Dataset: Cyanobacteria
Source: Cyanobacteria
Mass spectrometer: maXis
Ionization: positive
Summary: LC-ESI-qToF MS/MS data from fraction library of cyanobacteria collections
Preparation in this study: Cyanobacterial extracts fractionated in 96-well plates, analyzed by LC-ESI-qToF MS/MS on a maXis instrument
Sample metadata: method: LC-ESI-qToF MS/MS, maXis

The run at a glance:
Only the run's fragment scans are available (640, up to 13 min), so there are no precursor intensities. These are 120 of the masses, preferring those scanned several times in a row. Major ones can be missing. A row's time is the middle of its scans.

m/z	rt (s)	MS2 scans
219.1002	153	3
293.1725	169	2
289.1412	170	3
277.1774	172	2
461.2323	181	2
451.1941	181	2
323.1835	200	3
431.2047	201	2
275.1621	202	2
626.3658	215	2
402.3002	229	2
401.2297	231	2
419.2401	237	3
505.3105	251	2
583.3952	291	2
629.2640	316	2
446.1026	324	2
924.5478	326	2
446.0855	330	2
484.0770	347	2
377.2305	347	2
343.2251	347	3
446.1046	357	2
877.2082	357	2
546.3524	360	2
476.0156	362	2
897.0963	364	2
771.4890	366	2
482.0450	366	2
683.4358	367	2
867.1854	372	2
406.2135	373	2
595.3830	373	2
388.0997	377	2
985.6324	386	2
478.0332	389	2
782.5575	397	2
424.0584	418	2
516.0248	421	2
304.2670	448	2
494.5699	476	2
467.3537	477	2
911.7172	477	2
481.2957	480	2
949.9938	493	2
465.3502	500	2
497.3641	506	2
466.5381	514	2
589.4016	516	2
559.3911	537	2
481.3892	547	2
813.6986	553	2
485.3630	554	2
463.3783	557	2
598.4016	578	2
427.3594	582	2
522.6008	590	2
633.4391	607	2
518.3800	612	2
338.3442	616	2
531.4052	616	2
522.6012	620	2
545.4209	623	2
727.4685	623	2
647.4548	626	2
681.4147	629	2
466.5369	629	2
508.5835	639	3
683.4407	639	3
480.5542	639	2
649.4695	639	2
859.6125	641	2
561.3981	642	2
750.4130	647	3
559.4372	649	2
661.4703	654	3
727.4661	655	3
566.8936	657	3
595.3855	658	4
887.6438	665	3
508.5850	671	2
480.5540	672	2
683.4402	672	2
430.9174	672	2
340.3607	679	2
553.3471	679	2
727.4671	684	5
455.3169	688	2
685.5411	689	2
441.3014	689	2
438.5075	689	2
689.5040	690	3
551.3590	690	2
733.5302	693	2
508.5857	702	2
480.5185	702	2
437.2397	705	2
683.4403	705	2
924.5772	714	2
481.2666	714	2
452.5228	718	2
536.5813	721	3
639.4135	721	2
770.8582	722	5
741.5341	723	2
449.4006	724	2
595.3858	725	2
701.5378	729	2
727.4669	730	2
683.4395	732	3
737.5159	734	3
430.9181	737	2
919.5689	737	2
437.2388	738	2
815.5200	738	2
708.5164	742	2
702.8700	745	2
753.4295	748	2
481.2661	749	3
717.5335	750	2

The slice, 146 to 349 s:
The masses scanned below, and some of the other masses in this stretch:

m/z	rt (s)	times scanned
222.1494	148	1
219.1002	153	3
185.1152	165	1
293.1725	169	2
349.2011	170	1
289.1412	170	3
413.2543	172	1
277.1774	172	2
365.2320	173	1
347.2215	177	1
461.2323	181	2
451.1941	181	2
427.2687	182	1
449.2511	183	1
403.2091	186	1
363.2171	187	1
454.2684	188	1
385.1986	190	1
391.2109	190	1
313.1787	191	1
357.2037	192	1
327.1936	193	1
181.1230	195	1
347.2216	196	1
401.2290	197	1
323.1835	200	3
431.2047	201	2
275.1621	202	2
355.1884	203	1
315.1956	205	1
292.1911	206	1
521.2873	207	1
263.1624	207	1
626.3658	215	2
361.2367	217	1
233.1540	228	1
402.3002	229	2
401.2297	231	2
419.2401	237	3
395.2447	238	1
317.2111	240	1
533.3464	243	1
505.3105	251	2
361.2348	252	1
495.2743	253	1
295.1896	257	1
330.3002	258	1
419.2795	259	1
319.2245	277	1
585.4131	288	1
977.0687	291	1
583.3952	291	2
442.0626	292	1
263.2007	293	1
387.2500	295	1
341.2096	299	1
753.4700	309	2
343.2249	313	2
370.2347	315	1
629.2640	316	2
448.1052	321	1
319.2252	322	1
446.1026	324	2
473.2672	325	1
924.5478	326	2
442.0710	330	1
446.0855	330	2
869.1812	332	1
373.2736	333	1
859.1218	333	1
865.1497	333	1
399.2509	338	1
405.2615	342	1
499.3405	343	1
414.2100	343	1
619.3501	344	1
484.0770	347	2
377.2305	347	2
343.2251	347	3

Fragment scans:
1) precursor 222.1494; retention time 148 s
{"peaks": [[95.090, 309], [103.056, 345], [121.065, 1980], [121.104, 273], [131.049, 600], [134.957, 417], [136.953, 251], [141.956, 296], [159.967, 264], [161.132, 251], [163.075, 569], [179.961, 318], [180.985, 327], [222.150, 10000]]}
Ion formula probably C13H20NO2+.

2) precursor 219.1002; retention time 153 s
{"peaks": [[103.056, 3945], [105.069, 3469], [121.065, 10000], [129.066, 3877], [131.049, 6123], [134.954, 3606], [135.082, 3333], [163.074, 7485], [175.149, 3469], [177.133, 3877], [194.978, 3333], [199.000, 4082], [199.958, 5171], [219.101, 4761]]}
Ion formula probably C11H16NaO3+. Another ion of the same compound would help confirm this. Some main peaks are unassigned, so the spectrum may be mixed.

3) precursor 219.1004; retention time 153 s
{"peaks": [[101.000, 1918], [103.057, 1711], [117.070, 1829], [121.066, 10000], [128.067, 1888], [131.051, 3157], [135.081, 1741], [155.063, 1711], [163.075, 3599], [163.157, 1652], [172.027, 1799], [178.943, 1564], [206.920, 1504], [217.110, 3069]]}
Ion formula probably C11H16NaO3+. Another ion of the same compound would help confirm this. Some main peaks are unassigned, so the spectrum may be mixed.

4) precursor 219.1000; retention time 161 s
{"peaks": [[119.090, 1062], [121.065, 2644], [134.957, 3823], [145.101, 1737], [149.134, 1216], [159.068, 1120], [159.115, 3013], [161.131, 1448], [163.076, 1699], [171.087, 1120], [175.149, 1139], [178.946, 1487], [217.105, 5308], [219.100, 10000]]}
Composition C11H16NaO3+; not identified further. Another ion of the same compound would help confirm this.

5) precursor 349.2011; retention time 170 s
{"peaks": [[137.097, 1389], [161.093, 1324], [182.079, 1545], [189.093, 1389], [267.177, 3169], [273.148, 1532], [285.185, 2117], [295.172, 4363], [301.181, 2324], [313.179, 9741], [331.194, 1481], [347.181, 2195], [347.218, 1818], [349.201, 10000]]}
Composition C20H29O5+; not identified further. (p = 0.96).
Peak assignments:
  137.097: C9H13O+
  189.093: C12H13O2+ (loss of C8H16O3)
  267.177: C19H23O+
  273.148: C17H21O3+ (loss of C3H8O2)
  285.185: C19H25O2+ (loss of CH2O2 + H2O)
  295.172: C20H23O2+ (loss of 3 H2O)
  301.181: C19H25O3+ (loss of CH4O2)
  313.179: C20H25O3+ (loss of 2 H2O)
  331.194: C20H27O4+ (loss of H2O)
  349.201: C20H29O5+ precursor

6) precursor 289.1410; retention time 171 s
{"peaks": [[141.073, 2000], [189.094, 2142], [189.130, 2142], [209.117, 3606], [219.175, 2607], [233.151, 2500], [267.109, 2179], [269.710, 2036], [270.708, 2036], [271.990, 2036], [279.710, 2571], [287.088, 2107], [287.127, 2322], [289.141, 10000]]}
Ion formula probably C15H22NaO4+. Another ion of the same compound would help confirm this. Some main peaks are unassigned, so the spectrum may be mixed.

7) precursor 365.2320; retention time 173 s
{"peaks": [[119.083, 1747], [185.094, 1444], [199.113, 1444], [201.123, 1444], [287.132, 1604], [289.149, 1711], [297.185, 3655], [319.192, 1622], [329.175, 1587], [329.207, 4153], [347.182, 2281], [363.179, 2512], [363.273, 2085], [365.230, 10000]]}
Ion formula probably C21H33O5+.

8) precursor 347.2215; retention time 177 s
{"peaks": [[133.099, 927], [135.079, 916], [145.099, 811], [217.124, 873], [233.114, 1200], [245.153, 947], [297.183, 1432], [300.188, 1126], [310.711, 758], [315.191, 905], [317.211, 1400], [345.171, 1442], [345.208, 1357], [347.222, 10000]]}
Ion formula probably C21H31O4+.

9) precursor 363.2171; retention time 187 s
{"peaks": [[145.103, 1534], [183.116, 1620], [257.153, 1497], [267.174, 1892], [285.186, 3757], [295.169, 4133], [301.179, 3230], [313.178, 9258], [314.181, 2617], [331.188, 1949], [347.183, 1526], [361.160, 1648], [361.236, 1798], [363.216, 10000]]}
Composition C21H31O5+; not identified further. (p = 0.91).
Chance of each structure for C21H30O5 [M+H]+:
  Kamebacetal A, C=C1C(=O)C23C4CC5C(C)(C)CCC(O)C5(C(OC)O4)C2CCC1C3O (13%)
  COC1OC(=O)C=C1CCC1(C)C(C)CCC2(C)C(C(=O)O)=CCCC21 (8%)
  C=C1C(=O)C23C4CC5C(C)(CO)CCCC5(C(OC)O4)C2CCC1C3O (4%)
  other (75%)
Peak assignments:
  145.103: C11H13+
  183.116: C14H15+ (loss of C7H16O5)
  257.153: C17H21O2+ (loss of C4H10O3)
  267.174: C19H23O+
  285.186: C19H25O2+ (loss of C2H6O3)
  295.169: C20H23O2+
  301.179: C19H25O3+ (loss of C2H6O2)
  313.178: C20H25O3+
  331.188: C20H27O4+ (loss of CH4O)
  347.183: C20H27O5+ (loss of CH4)
  363.216: C21H31O5+ precursor

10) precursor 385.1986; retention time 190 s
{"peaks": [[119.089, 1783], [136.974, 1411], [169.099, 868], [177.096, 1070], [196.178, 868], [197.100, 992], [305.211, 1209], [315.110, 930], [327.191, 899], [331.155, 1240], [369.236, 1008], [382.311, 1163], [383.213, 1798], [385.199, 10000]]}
Ion formula probably C21H30NaO5+. Another ion of the same compound would help confirm this.

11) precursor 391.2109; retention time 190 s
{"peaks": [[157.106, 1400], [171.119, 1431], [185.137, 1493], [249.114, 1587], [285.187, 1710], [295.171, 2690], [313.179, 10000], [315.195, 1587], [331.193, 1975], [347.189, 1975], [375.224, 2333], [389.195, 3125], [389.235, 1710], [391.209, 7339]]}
Ion formula probably C22H31O6+. (p = 0.87).
Peak assignments:
  171.119: C13H15+
  249.114: C14H17O4+ (loss of C8H14O2)
  285.187: C19H25O2+ (loss of C3H6O4)
  295.171: C20H23O2+
  313.179: C20H25O3+ (loss of C2H6O3)
  315.195: C20H27O3+ (loss of C2H4O3)
  331.193: C20H27O4+ (loss of C2H4O2)
  347.189: C20H27O5+ (loss of C2H4O)
  391.209: C22H31O6+ precursor

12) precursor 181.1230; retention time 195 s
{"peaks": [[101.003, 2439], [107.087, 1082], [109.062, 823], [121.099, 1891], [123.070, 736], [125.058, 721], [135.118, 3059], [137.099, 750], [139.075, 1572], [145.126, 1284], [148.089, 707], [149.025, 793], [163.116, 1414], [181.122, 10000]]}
Composition C11H17O2+; not identified further.

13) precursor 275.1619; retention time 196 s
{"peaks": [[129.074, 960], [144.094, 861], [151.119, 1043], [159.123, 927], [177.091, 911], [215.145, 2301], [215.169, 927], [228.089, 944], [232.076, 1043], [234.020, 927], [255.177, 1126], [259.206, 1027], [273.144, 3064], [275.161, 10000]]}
Ion formula probably C17H23O3+. A better scan would help confirm this.

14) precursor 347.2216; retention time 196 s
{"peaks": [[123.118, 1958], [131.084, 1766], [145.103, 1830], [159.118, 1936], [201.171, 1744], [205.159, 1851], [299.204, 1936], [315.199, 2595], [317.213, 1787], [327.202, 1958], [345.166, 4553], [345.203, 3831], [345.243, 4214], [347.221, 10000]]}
Ion formula probably C21H31O4+.

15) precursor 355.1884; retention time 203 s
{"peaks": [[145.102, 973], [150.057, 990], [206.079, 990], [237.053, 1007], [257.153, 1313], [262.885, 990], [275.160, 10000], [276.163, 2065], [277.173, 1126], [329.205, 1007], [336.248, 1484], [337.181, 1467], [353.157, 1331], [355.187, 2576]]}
Ion formula probably C20H28NaO4+. (p = 0.78).
Chance of each structure for C20H28O4 [M+Na]+:
  C=C1C=COC1OC(=O)C=C(C)CCC=C(C)CC(=O)CC(C)C (20%)
  other (80%)
Peak assignments:
  145.102: C11H13+
  275.160: C15H24NaO3+ (loss of C5H4O)
  355.187: C20H28NaO4+ precursor

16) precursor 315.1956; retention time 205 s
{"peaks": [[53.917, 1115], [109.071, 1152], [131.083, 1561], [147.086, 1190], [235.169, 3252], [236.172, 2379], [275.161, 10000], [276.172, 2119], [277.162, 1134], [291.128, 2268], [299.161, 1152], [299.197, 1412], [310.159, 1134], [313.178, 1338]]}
Ion formula probably C20H27O3+. (p = 0.57).
Peak assignments:
  235.169: C15H23O2+ (loss of C5H4O)
  275.161: C17H23O3+ (loss of C3H4)
  299.161: C19H23O3+ (loss of CH4)

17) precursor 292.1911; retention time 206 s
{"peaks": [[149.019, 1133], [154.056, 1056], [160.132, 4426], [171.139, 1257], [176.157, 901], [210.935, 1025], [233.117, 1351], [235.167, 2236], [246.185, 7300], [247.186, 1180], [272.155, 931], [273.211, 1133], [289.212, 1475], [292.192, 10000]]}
Ion formula probably C17H26NO3+. (p = 0.81).
Peak assignments:
  160.132: C8H18NO2+ (loss of C9H8O)
  171.139: C10H19O2+ (loss of C7H7NO)
  233.117: C14H17O3+ (loss of C3H9N)
  235.167: C15H23O2+ (loss of C2H3NO)
  246.185: C16H24NO+ (loss of CH2O2)
  292.192: C17H26NO3+ precursor

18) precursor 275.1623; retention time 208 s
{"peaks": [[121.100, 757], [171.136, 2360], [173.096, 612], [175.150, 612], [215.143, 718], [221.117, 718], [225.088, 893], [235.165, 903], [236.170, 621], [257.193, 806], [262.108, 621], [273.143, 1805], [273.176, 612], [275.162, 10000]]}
Ion formula probably C17H23O3+. A better scan would help confirm this.

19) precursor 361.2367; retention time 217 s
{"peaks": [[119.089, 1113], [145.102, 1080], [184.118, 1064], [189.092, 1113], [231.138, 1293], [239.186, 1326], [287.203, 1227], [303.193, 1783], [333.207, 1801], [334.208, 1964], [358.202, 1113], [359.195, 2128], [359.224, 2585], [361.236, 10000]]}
Ion formula probably C22H33O4+.

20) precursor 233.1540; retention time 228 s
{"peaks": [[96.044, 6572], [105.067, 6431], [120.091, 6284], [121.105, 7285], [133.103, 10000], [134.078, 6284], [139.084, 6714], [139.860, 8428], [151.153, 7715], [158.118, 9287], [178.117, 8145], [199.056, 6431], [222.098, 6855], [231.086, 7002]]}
Ion formula probably C15H21O2+. Some main peaks are unassigned, so the spectrum may be mixed.

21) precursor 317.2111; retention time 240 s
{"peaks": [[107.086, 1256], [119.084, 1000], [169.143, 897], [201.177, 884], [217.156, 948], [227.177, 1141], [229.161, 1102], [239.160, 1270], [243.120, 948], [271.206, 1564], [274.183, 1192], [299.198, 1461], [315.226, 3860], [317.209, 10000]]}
Ion formula probably C20H29O3+.

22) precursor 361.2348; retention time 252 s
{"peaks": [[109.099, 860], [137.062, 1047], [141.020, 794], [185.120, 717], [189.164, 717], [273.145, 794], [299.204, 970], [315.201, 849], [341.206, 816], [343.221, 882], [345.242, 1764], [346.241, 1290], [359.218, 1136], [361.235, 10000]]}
Ion formula probably C22H33O4+. A better scan would help confirm this.

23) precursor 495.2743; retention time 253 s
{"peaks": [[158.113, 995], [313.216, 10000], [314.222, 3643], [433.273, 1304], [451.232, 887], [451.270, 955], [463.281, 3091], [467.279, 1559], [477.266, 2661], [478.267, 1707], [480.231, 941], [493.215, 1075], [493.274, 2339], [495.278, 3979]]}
Ion formula probably C30H39O6+. (p = 0.86).
Peak assignments:
  313.216: C21H29O2+ (loss of C9H10O4)
  433.273: C29H37O3+ (loss of CH2O3)
  467.279: C29H39O5+ (loss of CO)
  477.266: C30H37O5+ (loss of H2O)

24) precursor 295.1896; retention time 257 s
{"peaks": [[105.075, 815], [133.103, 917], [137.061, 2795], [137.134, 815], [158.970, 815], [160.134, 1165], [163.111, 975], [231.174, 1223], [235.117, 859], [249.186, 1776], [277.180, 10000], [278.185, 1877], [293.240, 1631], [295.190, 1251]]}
Ion formula probably C17H27O4+. (p = 0.85).
Peak assignments:
  133.103: C10H13+ (loss of C7H14O4)
  137.061: C8H9O2+ (loss of C9H18O2)
  137.134: C10H17+ (loss of C7H10O4)
  163.111: C11H15O+ (loss of C6H12O3)
  231.174: C16H23O+ (loss of CH2O2 + H2O)
  249.186: C16H25O2+ (loss of CH2O2)
  277.180: C17H25O3+ (loss of H2O)
  295.190: C17H27O4+ precursor

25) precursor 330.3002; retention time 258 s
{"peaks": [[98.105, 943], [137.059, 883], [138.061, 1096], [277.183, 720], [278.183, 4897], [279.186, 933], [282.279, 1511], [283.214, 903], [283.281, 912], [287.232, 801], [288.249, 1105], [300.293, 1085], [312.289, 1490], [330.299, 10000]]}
Ion formula probably C19H40NO3+.

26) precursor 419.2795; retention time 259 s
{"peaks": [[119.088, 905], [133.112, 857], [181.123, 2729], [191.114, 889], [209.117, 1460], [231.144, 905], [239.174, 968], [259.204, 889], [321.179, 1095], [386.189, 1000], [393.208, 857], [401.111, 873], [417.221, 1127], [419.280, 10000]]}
Ion formula probably C25H39O5+.

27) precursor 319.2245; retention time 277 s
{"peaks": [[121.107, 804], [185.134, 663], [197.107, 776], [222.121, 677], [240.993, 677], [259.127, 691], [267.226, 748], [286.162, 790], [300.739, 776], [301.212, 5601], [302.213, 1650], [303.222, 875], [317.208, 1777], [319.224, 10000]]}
Ion formula probably C20H31O3+. A better scan would help confirm this.

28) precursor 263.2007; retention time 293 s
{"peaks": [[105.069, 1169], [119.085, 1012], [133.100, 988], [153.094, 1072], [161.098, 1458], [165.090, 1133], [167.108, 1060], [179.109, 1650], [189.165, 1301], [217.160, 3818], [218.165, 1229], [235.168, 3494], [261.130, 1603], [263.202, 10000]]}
Ion formula probably C17H27O2+. (p = 0.79).
Chance of each structure for C17H26O2 [M+H]+:
  CCOC(=O)C=C(C)C=CC1=C(C)CCCC1(C)C (20%)
  other (80%)
Peak assignments:
  105.069: C8H9+ (loss of C9H18O2)
  119.085: C9H11+ (loss of C8H16O2)
  133.100: C10H13+ (loss of C7H14O2)
  165.090: C10H13O2+ (loss of C7H14)
  167.108: C10H15O2+ (loss of C7H12)
  189.165: C14H21+ (loss of C3H6O2)
  217.160: C15H21O+ (loss of C2H6O)
  235.168: C15H23O2+ (loss of C2H4)
  263.202: C17H27O2+ precursor

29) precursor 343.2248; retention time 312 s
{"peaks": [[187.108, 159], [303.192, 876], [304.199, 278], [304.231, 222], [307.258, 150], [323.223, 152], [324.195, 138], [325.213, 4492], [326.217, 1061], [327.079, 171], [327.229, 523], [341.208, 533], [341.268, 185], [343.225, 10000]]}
Ion formula probably C20H32NaO3+. (p = 0.66).
Peak assignments:
  325.213: C20H30NaO2+ (loss of H2O)
  343.225: C20H32NaO3+ precursor

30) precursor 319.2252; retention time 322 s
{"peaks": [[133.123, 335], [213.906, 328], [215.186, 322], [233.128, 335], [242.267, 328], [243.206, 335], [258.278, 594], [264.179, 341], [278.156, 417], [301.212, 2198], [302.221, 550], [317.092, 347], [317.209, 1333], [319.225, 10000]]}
Ion formula probably C20H31O3+. A better scan would help confirm this.

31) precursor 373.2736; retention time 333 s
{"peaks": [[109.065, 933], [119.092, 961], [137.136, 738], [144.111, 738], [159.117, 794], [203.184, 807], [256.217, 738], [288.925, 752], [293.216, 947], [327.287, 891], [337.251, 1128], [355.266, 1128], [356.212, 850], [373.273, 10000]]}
Ion formula probably C24H37O3+.

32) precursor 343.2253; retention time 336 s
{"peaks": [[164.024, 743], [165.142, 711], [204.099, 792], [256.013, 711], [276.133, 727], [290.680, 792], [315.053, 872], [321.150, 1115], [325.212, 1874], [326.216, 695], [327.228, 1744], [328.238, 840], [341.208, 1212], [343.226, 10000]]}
Ion formula probably C22H31O3+. A better scan would help confirm this.

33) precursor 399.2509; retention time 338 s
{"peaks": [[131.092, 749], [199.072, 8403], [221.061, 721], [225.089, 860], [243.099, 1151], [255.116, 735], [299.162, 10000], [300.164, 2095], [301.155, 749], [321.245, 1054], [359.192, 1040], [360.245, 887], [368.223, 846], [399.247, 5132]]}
Tentatively Tri(butoxyethyl)phosphate, CCCCOCCOP(=O)(OCCOCCCC)OCCOCCCC or a related isomer (C18H39O7P, [M+H]+). (p = 0.52). Likely class: Organic phosphoric acids and derivatives.
Chance of each structure for C18H39O7P [M+H]+:
  Tri(butoxyethyl)phosphate, CCCCOCCOP(=O)(OCCOCCCC)OCCOCCCC (63%)
  tris[1-(2-methylpropoxy)ethyl] phosphate, CC(C)COC(C)OP(=O)(OC(C)OCC(C)C)OC(C)OCC(C)C (13%)
  other (24%)
Peak assignments:
  199.072: C6H16O5P+
  225.089: C8H18O5P+ (loss of C10H22O2)
  243.099: C8H20O6P+ (loss of C10H20O)
  299.162: C12H28O6P+ (loss of C6H12O)
  301.155: C15H26O4P+
  399.247: C18H40O7P+ precursor

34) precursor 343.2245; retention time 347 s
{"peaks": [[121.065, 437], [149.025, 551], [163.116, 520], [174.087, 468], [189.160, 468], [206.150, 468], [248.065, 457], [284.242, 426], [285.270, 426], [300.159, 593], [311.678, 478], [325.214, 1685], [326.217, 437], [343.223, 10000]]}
Ion formula probably C22H31O3+. A better scan would help confirm this.

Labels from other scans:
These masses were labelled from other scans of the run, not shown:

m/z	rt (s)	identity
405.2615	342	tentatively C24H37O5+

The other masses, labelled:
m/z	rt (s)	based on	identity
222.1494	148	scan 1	tentatively C13H20NO2+
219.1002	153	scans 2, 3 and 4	tentatively C11H16NaO3+ (the spectrum may be mixed)
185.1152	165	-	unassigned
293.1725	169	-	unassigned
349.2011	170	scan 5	C20H29O5+
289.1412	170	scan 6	tentatively C15H22NaO4+ (the spectrum may be mixed)
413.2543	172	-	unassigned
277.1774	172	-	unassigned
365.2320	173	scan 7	tentatively C21H33O5+
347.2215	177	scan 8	tentatively C21H31O4+
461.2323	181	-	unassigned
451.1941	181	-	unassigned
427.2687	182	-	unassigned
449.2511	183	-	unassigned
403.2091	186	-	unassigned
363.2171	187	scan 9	C21H31O5+
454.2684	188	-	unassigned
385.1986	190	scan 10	tentatively C21H30NaO5+
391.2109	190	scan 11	tentatively C22H31O6+
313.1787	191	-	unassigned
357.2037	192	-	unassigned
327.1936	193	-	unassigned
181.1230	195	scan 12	probably C11H17O2+
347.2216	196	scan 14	tentatively C21H31O4+
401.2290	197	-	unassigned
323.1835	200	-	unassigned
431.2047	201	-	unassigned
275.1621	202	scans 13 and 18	tentatively C17H23O3+
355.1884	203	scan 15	tentatively C20H28NaO4+
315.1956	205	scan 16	tentatively C20H27O3+
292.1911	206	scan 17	tentatively C17H26NO3+
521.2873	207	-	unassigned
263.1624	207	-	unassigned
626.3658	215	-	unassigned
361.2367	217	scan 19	tentatively C22H33O4+
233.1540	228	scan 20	tentatively C15H21O2+ (the spectrum may be mixed)
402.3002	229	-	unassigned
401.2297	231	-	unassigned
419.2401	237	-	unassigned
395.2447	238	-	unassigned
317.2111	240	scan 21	tentatively C20H29O3+
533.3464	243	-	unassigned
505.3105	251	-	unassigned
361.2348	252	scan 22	tentatively C22H33O4+
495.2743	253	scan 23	tentatively C30H39O6+
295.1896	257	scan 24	tentatively C17H27O4+
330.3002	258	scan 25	tentatively C19H40NO3+
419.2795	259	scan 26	tentatively C25H39O5+
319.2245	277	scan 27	tentatively C20H31O3+
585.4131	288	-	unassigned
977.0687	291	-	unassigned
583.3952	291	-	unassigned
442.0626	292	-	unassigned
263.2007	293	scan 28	tentatively C17H27O2+
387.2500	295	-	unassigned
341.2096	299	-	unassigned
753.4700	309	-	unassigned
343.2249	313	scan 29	tentatively C20H32NaO3+
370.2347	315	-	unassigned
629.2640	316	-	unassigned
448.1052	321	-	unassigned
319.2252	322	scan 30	tentatively C20H31O3+
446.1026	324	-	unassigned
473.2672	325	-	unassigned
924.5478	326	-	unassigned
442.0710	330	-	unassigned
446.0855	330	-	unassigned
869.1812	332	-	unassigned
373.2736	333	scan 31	tentatively C24H37O3+
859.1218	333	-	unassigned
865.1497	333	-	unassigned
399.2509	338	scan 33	tentatively Tri(butoxyethyl)phosphate or an isomer, C18H39O7P [M+H]+, usually a lab contaminant
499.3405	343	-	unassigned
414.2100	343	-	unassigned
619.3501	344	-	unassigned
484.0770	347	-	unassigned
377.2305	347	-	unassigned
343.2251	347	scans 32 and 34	tentatively C22H31O3+